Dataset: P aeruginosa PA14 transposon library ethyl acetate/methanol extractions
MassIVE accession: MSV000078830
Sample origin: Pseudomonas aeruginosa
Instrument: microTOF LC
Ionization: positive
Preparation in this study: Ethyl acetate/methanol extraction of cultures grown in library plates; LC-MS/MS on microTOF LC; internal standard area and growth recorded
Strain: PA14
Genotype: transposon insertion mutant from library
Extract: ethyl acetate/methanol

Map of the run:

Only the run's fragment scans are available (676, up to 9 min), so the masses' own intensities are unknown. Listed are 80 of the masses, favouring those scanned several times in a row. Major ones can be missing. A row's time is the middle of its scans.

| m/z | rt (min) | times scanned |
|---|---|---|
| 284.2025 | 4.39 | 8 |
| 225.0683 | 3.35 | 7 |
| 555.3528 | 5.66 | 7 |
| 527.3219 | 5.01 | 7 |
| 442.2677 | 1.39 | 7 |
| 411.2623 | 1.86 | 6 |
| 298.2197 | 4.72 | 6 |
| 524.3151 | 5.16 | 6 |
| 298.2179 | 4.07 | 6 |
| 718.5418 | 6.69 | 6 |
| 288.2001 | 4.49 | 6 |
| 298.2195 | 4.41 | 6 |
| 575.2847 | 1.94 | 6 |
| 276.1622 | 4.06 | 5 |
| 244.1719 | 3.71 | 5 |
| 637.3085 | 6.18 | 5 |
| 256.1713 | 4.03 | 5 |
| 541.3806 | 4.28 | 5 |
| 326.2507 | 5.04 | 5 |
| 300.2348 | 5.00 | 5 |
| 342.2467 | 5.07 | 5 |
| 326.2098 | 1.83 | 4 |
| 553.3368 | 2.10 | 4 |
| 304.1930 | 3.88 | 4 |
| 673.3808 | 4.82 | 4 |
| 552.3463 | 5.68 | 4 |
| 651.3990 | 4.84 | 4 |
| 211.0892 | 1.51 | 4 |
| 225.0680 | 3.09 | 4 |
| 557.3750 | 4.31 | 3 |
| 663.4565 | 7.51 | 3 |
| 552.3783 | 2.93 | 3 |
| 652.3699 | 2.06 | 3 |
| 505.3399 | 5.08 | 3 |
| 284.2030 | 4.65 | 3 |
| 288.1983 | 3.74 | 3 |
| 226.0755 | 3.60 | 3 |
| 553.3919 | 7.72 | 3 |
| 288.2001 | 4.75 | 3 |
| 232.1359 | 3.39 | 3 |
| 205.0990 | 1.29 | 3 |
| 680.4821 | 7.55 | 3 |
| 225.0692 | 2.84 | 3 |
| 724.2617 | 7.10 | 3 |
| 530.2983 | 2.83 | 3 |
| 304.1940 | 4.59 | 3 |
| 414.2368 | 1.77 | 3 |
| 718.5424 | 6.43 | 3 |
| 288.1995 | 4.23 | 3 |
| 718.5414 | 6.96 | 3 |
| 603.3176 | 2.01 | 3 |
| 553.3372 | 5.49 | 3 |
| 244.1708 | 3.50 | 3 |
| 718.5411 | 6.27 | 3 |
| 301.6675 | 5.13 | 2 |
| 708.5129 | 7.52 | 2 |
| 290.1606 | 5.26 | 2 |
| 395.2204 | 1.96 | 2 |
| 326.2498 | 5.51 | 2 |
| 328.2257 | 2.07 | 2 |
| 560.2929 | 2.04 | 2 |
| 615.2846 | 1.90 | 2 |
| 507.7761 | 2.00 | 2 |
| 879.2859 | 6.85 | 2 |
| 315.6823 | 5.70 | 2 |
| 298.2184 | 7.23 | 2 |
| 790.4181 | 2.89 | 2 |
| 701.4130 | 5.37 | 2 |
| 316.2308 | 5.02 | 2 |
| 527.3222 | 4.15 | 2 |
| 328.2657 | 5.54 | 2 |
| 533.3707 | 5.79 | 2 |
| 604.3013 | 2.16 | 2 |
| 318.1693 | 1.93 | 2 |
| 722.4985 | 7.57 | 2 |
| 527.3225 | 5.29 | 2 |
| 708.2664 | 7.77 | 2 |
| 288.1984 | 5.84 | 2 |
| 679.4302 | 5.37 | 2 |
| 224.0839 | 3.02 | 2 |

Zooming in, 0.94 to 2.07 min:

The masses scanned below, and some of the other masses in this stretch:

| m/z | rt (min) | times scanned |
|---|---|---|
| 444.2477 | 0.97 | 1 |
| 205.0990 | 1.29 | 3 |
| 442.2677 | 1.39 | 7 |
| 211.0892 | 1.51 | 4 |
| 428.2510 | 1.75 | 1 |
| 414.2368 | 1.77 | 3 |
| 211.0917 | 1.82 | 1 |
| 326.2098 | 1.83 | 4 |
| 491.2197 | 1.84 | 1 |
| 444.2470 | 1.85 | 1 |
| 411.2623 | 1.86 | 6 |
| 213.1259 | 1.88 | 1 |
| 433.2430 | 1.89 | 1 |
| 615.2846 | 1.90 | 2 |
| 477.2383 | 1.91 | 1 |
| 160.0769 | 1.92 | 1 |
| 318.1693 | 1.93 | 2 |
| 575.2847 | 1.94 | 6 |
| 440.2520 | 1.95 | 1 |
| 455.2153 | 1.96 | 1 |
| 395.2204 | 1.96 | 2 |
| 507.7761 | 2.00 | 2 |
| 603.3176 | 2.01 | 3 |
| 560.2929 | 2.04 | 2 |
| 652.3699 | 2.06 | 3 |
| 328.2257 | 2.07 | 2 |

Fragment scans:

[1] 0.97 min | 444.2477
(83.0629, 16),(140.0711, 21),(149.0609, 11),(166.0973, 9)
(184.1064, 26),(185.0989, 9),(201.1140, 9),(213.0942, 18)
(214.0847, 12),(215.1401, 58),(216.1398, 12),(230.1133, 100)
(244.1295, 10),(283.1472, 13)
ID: Likely formula C19H33N5O7 ([M+H]+, ion C19H34N5O7+). Estimated probability 0.84.
Peaks:
244.1295 C10H18N3O4+
230.1133 C9H16N3O4+
216.1398 C14H18NO+
215.1401 C10H19N2O3+
184.1064 C8H14N3O2+
166.0973 C8H12N3O+
149.0609 C9H9O2+
140.0711 C7H10NO2+
Ranked candidates for C19H33N5O7 [M+H]+:
CC(C)C(NC(=O)C1CCCN1C(=O)C(NC(=O)C(N)CCC(N)=O)C(C)O)C(=O)O (in silico): 0.14
CC(C)C(NC(=O)C1CCCN1C(=O)C(CCC(N)=O)NC(=O)C(N)C(C)O)C(=O)O (in silico): 0.03
none of these: 0.83

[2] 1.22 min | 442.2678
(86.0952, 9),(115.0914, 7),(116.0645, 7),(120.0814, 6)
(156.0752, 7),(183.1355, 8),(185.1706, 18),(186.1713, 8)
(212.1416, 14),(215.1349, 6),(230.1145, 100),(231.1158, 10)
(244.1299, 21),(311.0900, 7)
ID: Likely formula C20H35N5O6 ([M+H]+, ion C20H36N5O6+). This scan alone may not settle the call. Estimated probability 0.74.
Peaks:
244.1299 C10H18N3O4+
230.1145 C9H16N3O4+
156.0752 C6H10N3O2+
120.0814 C8H10N+
86.0952 C5H12N+
Ranked candidates for C20H35N5O6 [M+H]+:
CCC(C)C(N)C(=O)NC(C(=O)N1CCCC1C(=O)NC(CC(N)=O)C(=O)O)C(C)C (in silico): 0.08
CC(C)CC(N)C(=O)NC(C(=O)N1CCCC1C(=O)NC(CC(N)=O)C(=O)O)C(C)C (in silico): 0.04
none of these: 0.88

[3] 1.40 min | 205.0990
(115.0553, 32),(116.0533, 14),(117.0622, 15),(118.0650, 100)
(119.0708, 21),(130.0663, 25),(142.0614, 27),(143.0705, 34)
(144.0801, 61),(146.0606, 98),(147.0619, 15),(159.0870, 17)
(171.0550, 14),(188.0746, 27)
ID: Tentatively Tryptophan, NC(Cc1c[nH]c2ccccc12)C(=O)O (C11H12N2O2, [M+H]+). Estimated probability 0.70. Likely class: Indoles and derivatives.
Peaks:
171.0550 C10H7N2O+
146.0606 C9H8NO+ (C2H5NO lost)
144.0801 C10H10N+ (CH3NO2 lost)
130.0663 C9H8N+ (C2H5NO2 lost)
118.0650 C8H8N+ (C3H5NO2 lost)
115.0553 C9H7+ (C2H6N2O2 lost)
Ranked candidates for C11H12N2O2 [M+H]+:
Tryptophan, NC(Cc1c[nH]c2ccccc12)C(=O)O: 0.70
none of these: 0.30

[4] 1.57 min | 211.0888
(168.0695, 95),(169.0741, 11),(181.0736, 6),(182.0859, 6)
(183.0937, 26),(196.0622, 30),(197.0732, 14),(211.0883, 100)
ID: [M+H]+ of C13H10N2O, probably Pyocyanin, C[n+]1c2ccccc2nc2c([O-])cccc21. Estimated probability 0.87.
Peaks:
211.0883 C13H11N2O+ (precursor)
197.0732 C12H9N2O+ (CH2 lost)
183.0937 C12H11N2+ (CO lost)
Ranked candidates for C13H10N2O [M+H]+:
Pyocyanin, C[n+]1c2ccccc2nc2c([O-])cccc21: 0.87
none of these: 0.13

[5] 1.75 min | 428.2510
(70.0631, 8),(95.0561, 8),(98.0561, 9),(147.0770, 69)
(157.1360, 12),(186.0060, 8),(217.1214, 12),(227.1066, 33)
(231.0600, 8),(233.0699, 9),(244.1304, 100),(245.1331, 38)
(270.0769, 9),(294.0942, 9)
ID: Likely formula C19H33N5O6 ([M+H]+, ion C19H34N5O6+). This scan alone may not settle the call. Estimated probability 0.90.
Peaks:
244.1304 C10H18N3O4+
233.0699 C15H9N2O+
231.0600 C8H11N2O6+
227.1066 C15H15O2+
217.1214 C14H17O2+
147.0770 C5H11N2O3+
Ranked candidates for C19H33N5O6 [M+H]+:
CCC(C)C(NC(=O)C(C)N)C(=O)N1CCCC1C(=O)NC(CCC(N)=O)C(=O)O (in silico): 0.11
CC(C)CC(NC(=O)C(C)N)C(=O)N1CCCC1C(=O)NC(CCC(N)=O)C(=O)O (in silico): 0.07
none of these: 0.82

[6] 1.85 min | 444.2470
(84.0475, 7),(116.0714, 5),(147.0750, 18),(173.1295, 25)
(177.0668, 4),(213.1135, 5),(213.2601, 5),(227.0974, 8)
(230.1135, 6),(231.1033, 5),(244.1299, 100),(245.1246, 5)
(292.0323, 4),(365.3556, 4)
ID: Likely formula C19H33N5O7 ([M+H]+, ion C19H34N5O7+). This scan alone may not settle the call. Estimated probability 0.80.
Peaks:
245.1246 C9H17N4O4+
244.1299 C10H18N3O4+
231.1033 C14H15O3+
230.1135 C9H16N3O4+
227.0974 C5H15N4O6+
177.0668 C9H9N2O2+
173.1295 C8H17N2O2+
116.0714 C5H10NO2+

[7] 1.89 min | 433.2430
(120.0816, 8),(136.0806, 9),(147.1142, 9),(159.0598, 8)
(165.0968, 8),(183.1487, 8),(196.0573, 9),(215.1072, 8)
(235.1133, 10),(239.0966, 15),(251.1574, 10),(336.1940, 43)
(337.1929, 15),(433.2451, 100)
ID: Tentatively CC(C)C(N)C(=O)NC(C(=O)N1CCCC1C(=O)N1CCCC1C(=O)O)C(C)C or a related isomer (C20H34N4O5, [M+Na]+). Another ion of the same compound would help confirm this. Estimated probability 0.59.
Peaks:
433.2451 C20H34N4NaO5+ (precursor)
336.1940 C17H26N3O4+ (C3H8NNaO lost)
251.1574 C10H23N2O5+
235.1133 C17H15O+
215.1072 C14H15O2+
196.0573 C7H11NNaO4+
165.0968 C4H13N4O3+
120.0816 C8H10N+

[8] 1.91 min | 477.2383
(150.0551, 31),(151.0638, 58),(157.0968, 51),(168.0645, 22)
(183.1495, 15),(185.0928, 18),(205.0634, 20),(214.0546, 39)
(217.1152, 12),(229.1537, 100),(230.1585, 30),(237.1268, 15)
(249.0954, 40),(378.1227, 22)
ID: Likely formula C20H36N4O7S ([M+H]+, ion C20H37N4O7S+). This scan alone may not settle the call. Estimated probability 0.84.
Peaks:
229.1537 C11H21N2O3+
214.0546 C9H12NO3S+
185.0928 C8H13N2O3+
183.1495 C10H19N2O+
168.0645 C8H10NO3+
157.0968 C7H13N2O2+
150.0551 C8H8NO2+
Ranked candidates for C20H36N4O7S [M+H]+:
CCC(C)C(NC(=O)C1CCCN1C(=O)C(CCS(C)=O)NC(=O)C(N)C(C)O)C(=O)O (in silico): 0.07
CC(C)CC(NC(=O)C1CCCN1C(=O)C(CCS(C)=O)NC(=O)C(N)C(C)O)C(=O)O (in silico): 0.03
none of these: 0.90

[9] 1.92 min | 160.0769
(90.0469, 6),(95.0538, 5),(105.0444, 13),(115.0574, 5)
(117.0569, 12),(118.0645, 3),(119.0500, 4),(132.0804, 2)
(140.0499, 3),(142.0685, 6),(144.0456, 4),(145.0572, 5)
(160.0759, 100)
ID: Likely formula C10H9NO ([M+H]+, ion C10H10NO+).

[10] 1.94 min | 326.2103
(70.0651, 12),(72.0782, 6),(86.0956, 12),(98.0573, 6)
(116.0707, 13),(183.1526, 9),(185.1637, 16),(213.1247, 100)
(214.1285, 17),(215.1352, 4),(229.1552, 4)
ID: Tentatively Ile-Pro-Pro, CCC(C)C(N)C(=O)N1CCCC1C(=O)N1CCCC1C(=O)O or a related isomer (C16H27N3O4, [M+H]+). Estimated probability 0.51.
Peaks:
229.1552 C11H21N2O3+ (C5H7NO lost)
213.1247 C10H17N2O3+
185.1637 C10H21N2O+
116.0707 C5H10NO2+
86.0956 C5H12N+
70.0651 C4H8N+
Ranked candidates for C16H27N3O4 [M+H]+:
Ile-Pro-Pro, CCC(C)C(N)C(=O)N1CCCC1C(=O)N1CCCC1C(=O)O: 0.32
Leu-Pro-Pro, CC(C)CC(N)C(=O)N1CCCC1C(=O)N1CCCC1C(=O)O: 0.26
none of these: 0.42

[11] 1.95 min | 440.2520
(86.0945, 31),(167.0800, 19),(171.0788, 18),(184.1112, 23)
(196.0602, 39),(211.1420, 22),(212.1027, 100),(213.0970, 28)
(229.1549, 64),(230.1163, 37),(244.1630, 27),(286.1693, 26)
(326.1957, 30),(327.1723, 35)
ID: Likely formula C20H33N5O6 ([M+H]+, ion C20H34N5O6+). This scan alone may not settle the call. Estimated probability 0.87.
Peaks:
327.1723 C19H23N2O3+
286.1693 C8H24N5O6+
244.1630 C11H22N3O3+
230.1163 C14H16NO2+
229.1549 C11H21N2O3+
213.0970 C8H13N4O3+
212.1027 C9H14N3O3+
184.1112 C13H14N+
Ranked candidates for C20H33N5O6 [M+H]+:
CCC(C)C(N)C(=O)N1CCCC1C(=O)NC(CC(N)=O)C(=O)N1CCCC1C(=O)O (in silico): 0.05
CC(C)CC(N)C(=O)N1CCCC1C(=O)NC(CC(N)=O)C(=O)N1CCCC1C(=O)O (in silico): 0.05
none of these: 0.90

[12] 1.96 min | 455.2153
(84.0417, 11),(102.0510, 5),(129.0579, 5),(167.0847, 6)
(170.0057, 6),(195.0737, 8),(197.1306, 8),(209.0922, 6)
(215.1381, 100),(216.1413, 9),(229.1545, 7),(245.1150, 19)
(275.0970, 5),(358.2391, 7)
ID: Likely formula C20H30N4O8 ([M+H]+, ion C20H31N4O8+). This scan alone may not settle the call. Estimated probability 0.91.
Peaks:
275.0970 C9H15N4O6+
229.1545 C11H21N2O3+
215.1381 C10H19N2O3+
209.0922 C10H13N2O3+
167.0847 C13H11+
Ranked candidates for C20H30N4O8 [M+H]+:
CC(C)C(NC(=O)C1CCCN1C(=O)C(CCC(=O)O)NC(=O)C1CCC(=O)N1)C(=O)O (in silico): 0.20
none of these: 0.80

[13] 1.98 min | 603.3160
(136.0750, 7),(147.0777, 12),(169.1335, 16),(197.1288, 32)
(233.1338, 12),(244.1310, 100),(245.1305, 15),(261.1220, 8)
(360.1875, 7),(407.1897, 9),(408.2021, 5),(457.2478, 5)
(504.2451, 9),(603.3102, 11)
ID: Likely CC(C)C(N)C(=O)N1CCCC1C(=O)NC(Cc1ccc(O)cc1)C(=O)N1CCCC1C(=O)NC(CCC(N)=O)C(=O)O or a close isomer (C29H42N6O8, [M+H]+). Estimated probability 0.76. Likely class: Polypeptides.
Peaks:
603.3102 C29H43N6O8+ (precursor)
504.2451 C24H34N5O7+ (C5H9NO lost)
457.2478 C24H33N4O5+
197.1288 C10H17N2O2+
169.1335 C9H17N2O+
147.0777 C5H11N2O3+
136.0750 C8H10NO+

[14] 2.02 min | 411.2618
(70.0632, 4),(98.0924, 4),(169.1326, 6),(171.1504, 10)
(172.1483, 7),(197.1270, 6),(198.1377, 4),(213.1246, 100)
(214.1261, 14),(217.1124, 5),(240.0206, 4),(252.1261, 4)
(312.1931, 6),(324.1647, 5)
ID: Comes out with scan 7, and together they fit one molecule, C20H34N4O5, as [M+Na]+ there and [M+H]+ here. Tentatively CC(C)C(N)C(=O)NC(C(=O)N1CCCC1C(=O)N1CCCC1C(=O)O)C(C)C or a related isomer (C20H34N4O5, [M+H]+). Estimated probability 0.50.
Peaks:
312.1931 C15H26N3O4+ (C5H9NO lost)
213.1246 C10H17N2O3+
197.1270 C10H17N2O2+
171.1504 C9H19N2O+
169.1326 C9H17N2O+
70.0632 C4H8N+

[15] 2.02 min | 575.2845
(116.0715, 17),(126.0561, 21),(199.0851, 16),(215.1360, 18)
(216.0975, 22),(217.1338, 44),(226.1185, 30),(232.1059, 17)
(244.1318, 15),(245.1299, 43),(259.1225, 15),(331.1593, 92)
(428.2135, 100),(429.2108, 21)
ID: Likely NC(=O)CCC(NC(=O)C1CCCN1C(=O)C1CCCN1C(=O)C(N)Cc1ccccc1)C(=O)NC(CO)C(=O)O or a close isomer (C27H38N6O8, [M+H]+). Estimated probability 0.72. Likely class: Polypeptides. This scan alone may not settle the call.
Peaks:
226.1185 C10H16N3O3+
217.1338 C13H17N2O+
216.0975 C8H14N3O4+
126.0561 C6H8NO2+
116.0715 C5H10NO2+

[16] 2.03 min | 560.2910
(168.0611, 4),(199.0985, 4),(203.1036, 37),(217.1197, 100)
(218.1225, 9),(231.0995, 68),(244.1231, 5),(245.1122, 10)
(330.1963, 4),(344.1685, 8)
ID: Likely formula C24H41N5O10 ([M+H]+, ion C24H42N5O10+). Estimated probability 0.89. Likely class: Polypeptides.
Peaks:
330.1963 C10H28N5O7+
245.1122 C10H17N2O5+
244.1231 C5H18N5O6+
203.1036 C8H15N2O4+
168.0611 C3H10N3O5+
Ranked candidates for C24H41N5O10 [M+H]+:
CCC(C)C(NC(=O)C(CCC(=O)O)NC(=O)C(N)C(C)O)C(=O)N1CCCC1C(=O)NC(C(=O)O)C(C)O (in silico): 0.10
CC(C)CC(NC(=O)C(CCC(=O)O)NC(=O)C(N)C(C)O)C(=O)N1CCCC1C(=O)NC(C(=O)O)C(C)O (in silico): 0.05
none of these: 0.85

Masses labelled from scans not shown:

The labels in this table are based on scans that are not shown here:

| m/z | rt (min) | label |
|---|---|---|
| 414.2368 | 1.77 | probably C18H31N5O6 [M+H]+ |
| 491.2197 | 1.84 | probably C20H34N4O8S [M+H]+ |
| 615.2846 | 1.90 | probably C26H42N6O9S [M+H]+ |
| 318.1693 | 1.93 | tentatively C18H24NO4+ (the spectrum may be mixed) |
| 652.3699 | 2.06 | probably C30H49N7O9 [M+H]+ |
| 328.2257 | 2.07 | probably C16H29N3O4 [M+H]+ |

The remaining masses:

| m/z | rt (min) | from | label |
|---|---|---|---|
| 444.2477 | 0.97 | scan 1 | probably C19H33N5O7 [M+H]+ |
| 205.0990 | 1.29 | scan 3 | tentatively Tryptophan, C11H12N2O2 [M+H]+ |
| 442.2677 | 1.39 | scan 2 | probably C20H35N5O6 [M+H]+ |
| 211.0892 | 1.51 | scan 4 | likely Pyocyanin, C13H10N2O [M+H]+ |
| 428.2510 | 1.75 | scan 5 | probably C19H33N5O6 [M+H]+ |
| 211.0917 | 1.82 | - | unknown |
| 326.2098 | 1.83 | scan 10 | tentatively Ile-Pro-Pro or an isomer, C16H27N3O4 [M+H]+ |
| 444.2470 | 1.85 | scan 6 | probably C19H33N5O7 [M+H]+ |
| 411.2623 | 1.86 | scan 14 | tentatively CC(C)C(N)C(=O)NC(C(=O)N1CCCC1C(=O)N1CCCC1C(=O)O)C(C)C or an isomer, C20H34N4O5 [M+H]+ |
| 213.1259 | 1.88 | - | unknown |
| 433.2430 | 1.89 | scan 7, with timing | probably [M+Na]+ of the molecule that gives 411.2623 (C20H34N4O5) |
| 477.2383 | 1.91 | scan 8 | probably C20H36N4O7S [M+H]+ |
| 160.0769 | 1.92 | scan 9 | probably C10H9NO [M+H]+ |
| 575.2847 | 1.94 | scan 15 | likely NC(=O)CCC(NC(=O)C1CCCN1C(=O)C1CCCN1C(=O)C(N)Cc1ccccc1)C(=O)NC(CO)C(=O)O or an isomer, C27H38N6O8 [M+H]+ |
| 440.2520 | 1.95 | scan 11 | probably C20H33N5O6 [M+H]+ |
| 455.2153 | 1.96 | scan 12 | probably C20H30N4O8 [M+H]+ |
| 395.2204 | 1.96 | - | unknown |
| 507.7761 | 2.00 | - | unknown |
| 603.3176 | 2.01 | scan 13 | likely CC(C)C(N)C(=O)N1CCCC1C(=O)NC(Cc1ccc(O)cc1)C(=O)N1CCCC1C(=O)NC(CCC(N)=O)C(=O)O or an isomer, C29H42N6O8 [M+H]+ |
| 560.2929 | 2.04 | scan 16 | probably C24H41N5O10 [M+H]+ |

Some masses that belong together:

- At 1.86 min, 2 masses probably come from one molecule, tentatively CC(C)C(N)C(=O)NC(C(=O)N1CCCC1C(=O)N1CCCC1C(=O)O)C(C)C or an isomer (C20H34N4O5): 411.2623 [M+H]+ and 433.2430 [M+Na]+.